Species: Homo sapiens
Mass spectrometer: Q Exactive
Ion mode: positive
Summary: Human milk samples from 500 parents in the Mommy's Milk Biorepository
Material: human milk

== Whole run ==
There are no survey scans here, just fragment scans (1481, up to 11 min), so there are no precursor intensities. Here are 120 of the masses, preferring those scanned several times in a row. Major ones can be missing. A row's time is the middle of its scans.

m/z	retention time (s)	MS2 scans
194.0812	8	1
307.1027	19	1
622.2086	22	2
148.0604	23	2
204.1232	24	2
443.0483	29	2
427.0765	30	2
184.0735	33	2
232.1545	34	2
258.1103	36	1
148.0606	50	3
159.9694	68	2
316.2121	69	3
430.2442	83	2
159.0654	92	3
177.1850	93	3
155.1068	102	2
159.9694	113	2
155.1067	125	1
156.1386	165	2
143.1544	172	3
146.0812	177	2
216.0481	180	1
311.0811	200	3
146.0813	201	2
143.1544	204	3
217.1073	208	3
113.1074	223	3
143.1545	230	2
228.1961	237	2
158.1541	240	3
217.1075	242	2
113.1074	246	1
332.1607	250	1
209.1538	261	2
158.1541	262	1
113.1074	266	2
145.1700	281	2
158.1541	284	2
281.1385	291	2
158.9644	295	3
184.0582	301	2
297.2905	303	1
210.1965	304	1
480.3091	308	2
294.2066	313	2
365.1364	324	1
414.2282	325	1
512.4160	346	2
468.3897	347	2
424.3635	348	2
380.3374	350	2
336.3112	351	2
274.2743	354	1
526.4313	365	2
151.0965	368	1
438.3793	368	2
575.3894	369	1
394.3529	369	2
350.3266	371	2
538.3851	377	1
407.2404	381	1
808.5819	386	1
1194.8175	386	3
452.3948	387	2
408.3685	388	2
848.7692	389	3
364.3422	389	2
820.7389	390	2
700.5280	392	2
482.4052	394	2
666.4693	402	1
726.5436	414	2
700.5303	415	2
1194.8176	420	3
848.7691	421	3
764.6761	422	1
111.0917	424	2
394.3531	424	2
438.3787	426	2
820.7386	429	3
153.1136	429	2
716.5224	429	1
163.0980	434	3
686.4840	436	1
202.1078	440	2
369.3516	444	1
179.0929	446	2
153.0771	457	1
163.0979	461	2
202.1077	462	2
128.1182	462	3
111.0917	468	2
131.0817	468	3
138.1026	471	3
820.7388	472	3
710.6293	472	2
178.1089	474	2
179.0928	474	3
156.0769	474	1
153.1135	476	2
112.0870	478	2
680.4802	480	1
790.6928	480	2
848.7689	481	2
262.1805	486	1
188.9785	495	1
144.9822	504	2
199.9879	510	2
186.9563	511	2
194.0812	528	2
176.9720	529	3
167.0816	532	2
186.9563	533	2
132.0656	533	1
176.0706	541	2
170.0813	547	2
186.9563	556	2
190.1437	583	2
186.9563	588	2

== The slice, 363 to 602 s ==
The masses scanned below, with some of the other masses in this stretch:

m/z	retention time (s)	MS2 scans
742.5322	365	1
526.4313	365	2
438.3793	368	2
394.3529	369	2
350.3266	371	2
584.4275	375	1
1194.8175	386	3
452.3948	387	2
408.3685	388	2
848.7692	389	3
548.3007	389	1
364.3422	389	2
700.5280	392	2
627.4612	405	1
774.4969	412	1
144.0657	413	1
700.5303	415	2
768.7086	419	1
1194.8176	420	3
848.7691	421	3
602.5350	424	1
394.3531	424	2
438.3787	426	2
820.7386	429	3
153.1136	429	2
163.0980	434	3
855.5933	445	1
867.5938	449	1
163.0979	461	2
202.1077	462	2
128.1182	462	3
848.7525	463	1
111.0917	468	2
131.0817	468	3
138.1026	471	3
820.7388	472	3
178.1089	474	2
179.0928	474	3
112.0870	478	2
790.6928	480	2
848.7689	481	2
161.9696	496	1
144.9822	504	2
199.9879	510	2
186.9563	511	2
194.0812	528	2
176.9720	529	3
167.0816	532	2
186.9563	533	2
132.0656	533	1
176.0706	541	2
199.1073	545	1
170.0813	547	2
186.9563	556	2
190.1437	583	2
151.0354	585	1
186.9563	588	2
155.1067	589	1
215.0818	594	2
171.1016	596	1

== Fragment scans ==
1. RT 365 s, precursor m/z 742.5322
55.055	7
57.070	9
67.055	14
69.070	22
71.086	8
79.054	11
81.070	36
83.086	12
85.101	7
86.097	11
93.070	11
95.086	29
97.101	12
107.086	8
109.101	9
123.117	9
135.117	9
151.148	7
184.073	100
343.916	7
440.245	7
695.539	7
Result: Fragments with one fitting formula: 151.148 C11H19+, 135.117 C10H15+, 123.117 C9H15+, 109.101 C8H13+, 107.086 C8H11+, 97.101 C7H13+, 95.086 C7H11+, 93.070 C7H9+, 86.097 C5H12N+, 85.101 C6H13+, 83.086 C6H11+, 81.070 C6H9+, 79.054 C6H7+, 71.086 C5H11+, 69.070 C5H9+, 67.055 C5H7+. Formula: undetermined. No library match.

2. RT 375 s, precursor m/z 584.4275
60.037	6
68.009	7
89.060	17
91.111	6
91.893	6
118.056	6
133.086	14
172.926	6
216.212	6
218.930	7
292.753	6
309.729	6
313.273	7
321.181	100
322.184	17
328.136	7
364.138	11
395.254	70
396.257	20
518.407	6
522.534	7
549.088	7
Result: Fragments with one fitting formula: 133.086 C6H13O3+, 89.060 C4H9O2+. Commonly read as 89.060 (polyethylene glycol unit), though other structures fit. Formula: undetermined. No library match.

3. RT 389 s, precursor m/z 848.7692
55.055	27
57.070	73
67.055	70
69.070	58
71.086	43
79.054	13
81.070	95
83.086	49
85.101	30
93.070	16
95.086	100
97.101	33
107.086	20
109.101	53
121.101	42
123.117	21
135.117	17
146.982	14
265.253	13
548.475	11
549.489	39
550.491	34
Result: Tentative composition C53H102NO6+.
Assigned peaks: 55.055 C4H7+; 57.070 C4H9+; 67.055 C5H7+; 69.070 C5H9+; 71.086 C5H11+; 79.054 C6H7+; 81.070 C6H9+; 83.086 C6H11+; 85.101 C6H13+; 93.070 C7H9+; 95.086 C7H11+; 97.101 C7H13+; 107.086 C8H11+; 109.101 C8H13+; 121.101 C9H13+; 123.117 C9H15+; 135.117 C10H15+; 265.253 C18H33O+; 549.489 C35H65O4+

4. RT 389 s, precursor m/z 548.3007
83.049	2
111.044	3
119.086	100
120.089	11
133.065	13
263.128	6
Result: Formula candidates: C33H42NO6+ 0.72. If C33H42NO6+: assigned ions: 263.128 C15H19O4+, 133.065 C9H9O+, 119.086 C9H11+. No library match.

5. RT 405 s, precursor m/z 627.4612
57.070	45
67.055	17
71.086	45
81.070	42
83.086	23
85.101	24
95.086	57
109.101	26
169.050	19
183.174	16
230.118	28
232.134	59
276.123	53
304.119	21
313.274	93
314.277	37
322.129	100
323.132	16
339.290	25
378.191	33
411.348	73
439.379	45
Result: Fragments with one fitting formula: 169.050 C8H9O4+, 109.101 C8H13+, 95.086 C7H11+, 85.101 C6H13+, 83.086 C6H11+, 81.070 C6H9+, 71.086 C5H11+, 67.055 C5H7+, 57.070 C4H9+. Formula: undetermined. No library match.

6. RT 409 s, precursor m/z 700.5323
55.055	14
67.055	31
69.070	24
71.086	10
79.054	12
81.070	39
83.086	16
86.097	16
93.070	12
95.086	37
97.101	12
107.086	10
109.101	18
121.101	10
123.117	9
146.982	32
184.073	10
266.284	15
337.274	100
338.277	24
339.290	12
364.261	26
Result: Fragments with one fitting formula: 123.117 C9H15+, 121.101 C9H13+, 109.101 C8H13+, 107.086 C8H11+, 97.101 C7H13+, 95.086 C7H11+, 93.070 C7H9+, 86.097 C5H12N+, 83.086 C6H11+, 81.070 C6H9+, 79.054 C6H7+, 71.086 C5H11+, 69.070 C5H9+, 67.055 C5H7+, 55.055 C4H7+. Formula candidates: C46H70NO4+ 0.09. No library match.

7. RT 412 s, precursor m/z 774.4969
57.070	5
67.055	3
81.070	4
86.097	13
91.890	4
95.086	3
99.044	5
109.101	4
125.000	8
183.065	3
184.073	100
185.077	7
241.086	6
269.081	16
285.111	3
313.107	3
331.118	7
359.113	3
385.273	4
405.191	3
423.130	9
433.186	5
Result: Fragments with one fitting formula: 86.097 C5H12N+, 57.070 C4H9+. Formula: undetermined. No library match.

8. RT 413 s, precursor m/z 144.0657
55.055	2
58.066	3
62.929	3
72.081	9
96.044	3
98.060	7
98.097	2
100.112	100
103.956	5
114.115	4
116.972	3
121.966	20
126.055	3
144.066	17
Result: Ion formula C6H10NO3+; adduct and structure open. This ion alone may not settle the call. Some main peaks are unassigned, so the spectrum may be mixed.

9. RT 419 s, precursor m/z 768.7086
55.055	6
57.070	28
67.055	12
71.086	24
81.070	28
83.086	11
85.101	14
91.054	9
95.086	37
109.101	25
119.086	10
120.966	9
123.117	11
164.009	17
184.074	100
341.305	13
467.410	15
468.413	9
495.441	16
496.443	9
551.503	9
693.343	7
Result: Fragments with one fitting formula: 123.117 C9H15+, 119.086 C9H11+, 109.101 C8H13+, 95.086 C7H11+, 91.054 C7H7+, 85.101 C6H13+, 83.086 C6H11+, 81.070 C6H9+, 71.086 C5H11+, 67.055 C5H7+, 57.070 C4H9+. Formula: undetermined. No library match.

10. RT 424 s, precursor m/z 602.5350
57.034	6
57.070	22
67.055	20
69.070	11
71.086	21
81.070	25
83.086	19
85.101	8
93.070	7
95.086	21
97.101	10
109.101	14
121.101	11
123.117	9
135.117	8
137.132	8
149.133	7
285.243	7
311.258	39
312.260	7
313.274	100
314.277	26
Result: Tentative composition C35H72NO6+.
Assigned peaks: 57.034 C3H5O+; 57.070 C4H9+; 67.055 C5H7+; 69.070 C5H9+; 71.086 C5H11+; 81.070 C6H9+; 83.086 C6H11+; 85.101 C6H13+; 93.070 C7H9+; 95.086 C7H11+; 97.101 C7H13+; 109.101 C8H13+; 121.101 C9H13+; 123.117 C9H15+; 135.117 C10H15+; 137.132 C10H17+; 149.133 C11H17+; 285.243 C17H33O3+; 311.258 C19H35O3+; 313.274 C19H37O3+

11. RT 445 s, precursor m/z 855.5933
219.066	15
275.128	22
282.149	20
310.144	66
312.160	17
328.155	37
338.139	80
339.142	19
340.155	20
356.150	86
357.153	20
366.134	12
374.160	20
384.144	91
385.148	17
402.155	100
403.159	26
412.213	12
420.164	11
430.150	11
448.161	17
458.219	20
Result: Formula: undetermined. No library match.

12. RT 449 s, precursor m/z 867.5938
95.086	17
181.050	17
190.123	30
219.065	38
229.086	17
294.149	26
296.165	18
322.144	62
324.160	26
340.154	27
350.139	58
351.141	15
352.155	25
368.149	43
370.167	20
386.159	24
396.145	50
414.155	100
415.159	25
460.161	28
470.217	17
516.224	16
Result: Fragments with one fitting formula: 95.086 C7H11+. Formula: undetermined. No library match.

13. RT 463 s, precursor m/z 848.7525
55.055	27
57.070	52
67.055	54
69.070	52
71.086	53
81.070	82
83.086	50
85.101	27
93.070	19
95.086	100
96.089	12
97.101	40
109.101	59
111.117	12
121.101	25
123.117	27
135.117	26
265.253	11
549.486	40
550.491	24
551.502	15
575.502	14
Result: Fragments with one fitting formula: 135.117 C10H15+, 123.117 C9H15+, 121.101 C9H13+, 111.117 C8H15+, 109.101 C8H13+, 97.101 C7H13+, 95.086 C7H11+, 93.070 C7H9+, 85.101 C6H13+, 83.086 C6H11+, 81.070 C6H9+, 71.086 C5H11+, 69.070 C5H9+, 67.055 C5H7+, 57.070 C4H9+. Formula: undetermined. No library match.

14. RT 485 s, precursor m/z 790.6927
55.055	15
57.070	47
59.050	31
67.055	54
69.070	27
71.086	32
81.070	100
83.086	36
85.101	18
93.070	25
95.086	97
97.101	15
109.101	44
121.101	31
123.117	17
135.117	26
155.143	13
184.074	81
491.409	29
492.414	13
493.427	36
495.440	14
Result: Fragments with one fitting formula: 155.143 C10H19O+, 135.117 C10H15+, 123.117 C9H15+, 121.101 C9H13+, 109.101 C8H13+, 97.101 C7H13+, 95.086 C7H11+, 93.070 C7H9+, 85.101 C6H13+, 83.086 C6H11+, 81.070 C6H9+, 71.086 C5H11+, 69.070 C5H9+, 67.055 C5H7+, 55.055 C4H7+. Formula: undetermined. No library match.

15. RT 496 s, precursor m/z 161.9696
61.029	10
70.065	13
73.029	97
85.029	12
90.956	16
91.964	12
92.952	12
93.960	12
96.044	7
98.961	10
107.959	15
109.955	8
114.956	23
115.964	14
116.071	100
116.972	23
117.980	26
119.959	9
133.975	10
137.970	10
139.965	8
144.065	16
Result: Precursor loses CO2 to 117.980, CH2O2 to 115.964. Formula: undetermined. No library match.

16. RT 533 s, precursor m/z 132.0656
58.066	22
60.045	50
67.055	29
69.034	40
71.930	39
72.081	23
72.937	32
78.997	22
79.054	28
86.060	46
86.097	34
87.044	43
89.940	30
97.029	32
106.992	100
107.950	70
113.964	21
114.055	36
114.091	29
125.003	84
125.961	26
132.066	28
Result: Likely formula C5H9NO3 ([M+H]+, ion C5H10NO3+).

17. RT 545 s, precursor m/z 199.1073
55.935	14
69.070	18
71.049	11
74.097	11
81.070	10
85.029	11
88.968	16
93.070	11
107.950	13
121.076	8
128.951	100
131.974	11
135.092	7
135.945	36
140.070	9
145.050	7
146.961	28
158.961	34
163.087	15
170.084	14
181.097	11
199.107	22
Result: Tentative composition C9H15N2O3+. This spectrum alone may not be enough to confirm it. Some main peaks are unassigned, so the spectrum may be mixed.

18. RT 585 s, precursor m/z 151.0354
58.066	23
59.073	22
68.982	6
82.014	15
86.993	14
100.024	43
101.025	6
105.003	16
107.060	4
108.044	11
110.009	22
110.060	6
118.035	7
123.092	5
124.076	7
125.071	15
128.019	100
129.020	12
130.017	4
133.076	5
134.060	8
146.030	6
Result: Formula: undetermined. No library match.

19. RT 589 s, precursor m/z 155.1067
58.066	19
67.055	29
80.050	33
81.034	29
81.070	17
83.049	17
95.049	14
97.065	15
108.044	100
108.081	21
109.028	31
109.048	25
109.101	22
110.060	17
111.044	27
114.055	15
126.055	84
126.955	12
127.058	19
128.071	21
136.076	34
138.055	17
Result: Likely formula C9H14O2 ([M+H]+, ion C9H15O2+). Some main peaks are unassigned, so the spectrum may be mixed.

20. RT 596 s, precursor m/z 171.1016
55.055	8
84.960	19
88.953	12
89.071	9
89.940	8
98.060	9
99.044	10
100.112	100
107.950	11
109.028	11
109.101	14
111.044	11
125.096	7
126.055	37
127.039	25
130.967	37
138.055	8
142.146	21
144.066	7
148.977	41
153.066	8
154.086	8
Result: Likely formula C9H14O3 ([M+H]+, ion C9H15O3+). Some main peaks are unassigned, so the spectrum may be mixed.

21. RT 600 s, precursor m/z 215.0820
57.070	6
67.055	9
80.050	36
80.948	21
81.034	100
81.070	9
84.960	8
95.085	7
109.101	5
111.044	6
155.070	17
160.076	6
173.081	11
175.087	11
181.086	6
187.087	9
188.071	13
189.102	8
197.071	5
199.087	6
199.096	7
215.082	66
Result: Ion formula C12H11N2O2+; adduct and structure open. A better scan would help confirm this. (p = 0.96).
Assigned peaks: 67.055 C5H7+; 80.050 C5H6N+; 81.034 C5H5O+; 111.044 C6H7O2+; 160.076 C10H10NO+ (loss of C2HNO); 187.087 C11H11N2O+ (loss of CO); 188.071 C11H10NO2+ (loss of HCN); 197.071 C12H9N2O+ (loss of H2O); 215.082 precursor

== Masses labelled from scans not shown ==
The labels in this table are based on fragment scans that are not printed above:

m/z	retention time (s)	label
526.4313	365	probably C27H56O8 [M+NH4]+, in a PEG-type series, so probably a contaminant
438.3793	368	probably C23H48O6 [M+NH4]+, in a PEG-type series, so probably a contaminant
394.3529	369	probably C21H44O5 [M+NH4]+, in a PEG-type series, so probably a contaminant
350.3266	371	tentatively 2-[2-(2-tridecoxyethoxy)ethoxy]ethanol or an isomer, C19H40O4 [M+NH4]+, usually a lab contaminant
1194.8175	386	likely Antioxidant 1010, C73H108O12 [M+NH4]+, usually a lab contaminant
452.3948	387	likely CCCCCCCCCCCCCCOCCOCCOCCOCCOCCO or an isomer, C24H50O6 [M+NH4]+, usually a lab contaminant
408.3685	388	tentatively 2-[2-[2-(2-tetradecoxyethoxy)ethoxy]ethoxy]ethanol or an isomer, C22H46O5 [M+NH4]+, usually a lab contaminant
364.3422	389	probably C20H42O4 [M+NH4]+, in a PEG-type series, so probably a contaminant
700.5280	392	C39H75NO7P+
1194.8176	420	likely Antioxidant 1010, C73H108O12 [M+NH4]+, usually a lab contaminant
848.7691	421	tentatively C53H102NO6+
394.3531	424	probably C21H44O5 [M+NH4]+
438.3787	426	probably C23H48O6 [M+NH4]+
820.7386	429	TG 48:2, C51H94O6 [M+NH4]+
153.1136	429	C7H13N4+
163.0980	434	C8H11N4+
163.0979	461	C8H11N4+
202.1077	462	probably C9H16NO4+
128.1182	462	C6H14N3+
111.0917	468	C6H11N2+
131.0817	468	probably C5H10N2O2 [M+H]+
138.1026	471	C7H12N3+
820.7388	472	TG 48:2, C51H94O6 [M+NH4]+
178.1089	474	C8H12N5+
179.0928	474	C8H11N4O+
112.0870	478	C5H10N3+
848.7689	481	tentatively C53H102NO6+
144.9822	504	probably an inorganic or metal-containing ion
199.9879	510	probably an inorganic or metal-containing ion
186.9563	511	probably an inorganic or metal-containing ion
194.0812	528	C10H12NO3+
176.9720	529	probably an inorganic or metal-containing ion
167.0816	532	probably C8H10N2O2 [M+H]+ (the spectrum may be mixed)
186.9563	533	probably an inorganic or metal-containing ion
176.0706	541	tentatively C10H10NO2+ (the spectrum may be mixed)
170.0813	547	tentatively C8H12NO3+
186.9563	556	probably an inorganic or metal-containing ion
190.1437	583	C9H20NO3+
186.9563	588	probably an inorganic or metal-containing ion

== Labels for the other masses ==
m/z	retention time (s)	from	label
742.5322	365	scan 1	unlabelled
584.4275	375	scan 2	unlabelled
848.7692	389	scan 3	tentatively C53H102NO6+
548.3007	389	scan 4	unlabelled
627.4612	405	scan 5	unlabelled
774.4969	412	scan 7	unlabelled
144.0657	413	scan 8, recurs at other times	probably C6H10NO3+ (the spectrum may be mixed) (perhaps background, or a peak's tail)
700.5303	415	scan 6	unlabelled
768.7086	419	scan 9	unlabelled
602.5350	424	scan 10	tentatively C35H72NO6+
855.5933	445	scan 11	unlabelled
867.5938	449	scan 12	unlabelled
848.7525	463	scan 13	unlabelled
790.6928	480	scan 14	unlabelled
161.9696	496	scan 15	unlabelled
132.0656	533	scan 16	probably C5H9NO3 [M+H]+
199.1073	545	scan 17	tentatively C9H15N2O3+ (the spectrum may be mixed)
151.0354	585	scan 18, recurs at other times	unlabelled (perhaps background, or a peak's tail)
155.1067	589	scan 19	probably C9H14O2 [M+H]+ (the spectrum may be mixed)
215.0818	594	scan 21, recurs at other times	probably C12H11N2O2+ (perhaps background, or a peak's tail)
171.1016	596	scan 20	probably C9H14O3 [M+H]+ (the spectrum may be mixed)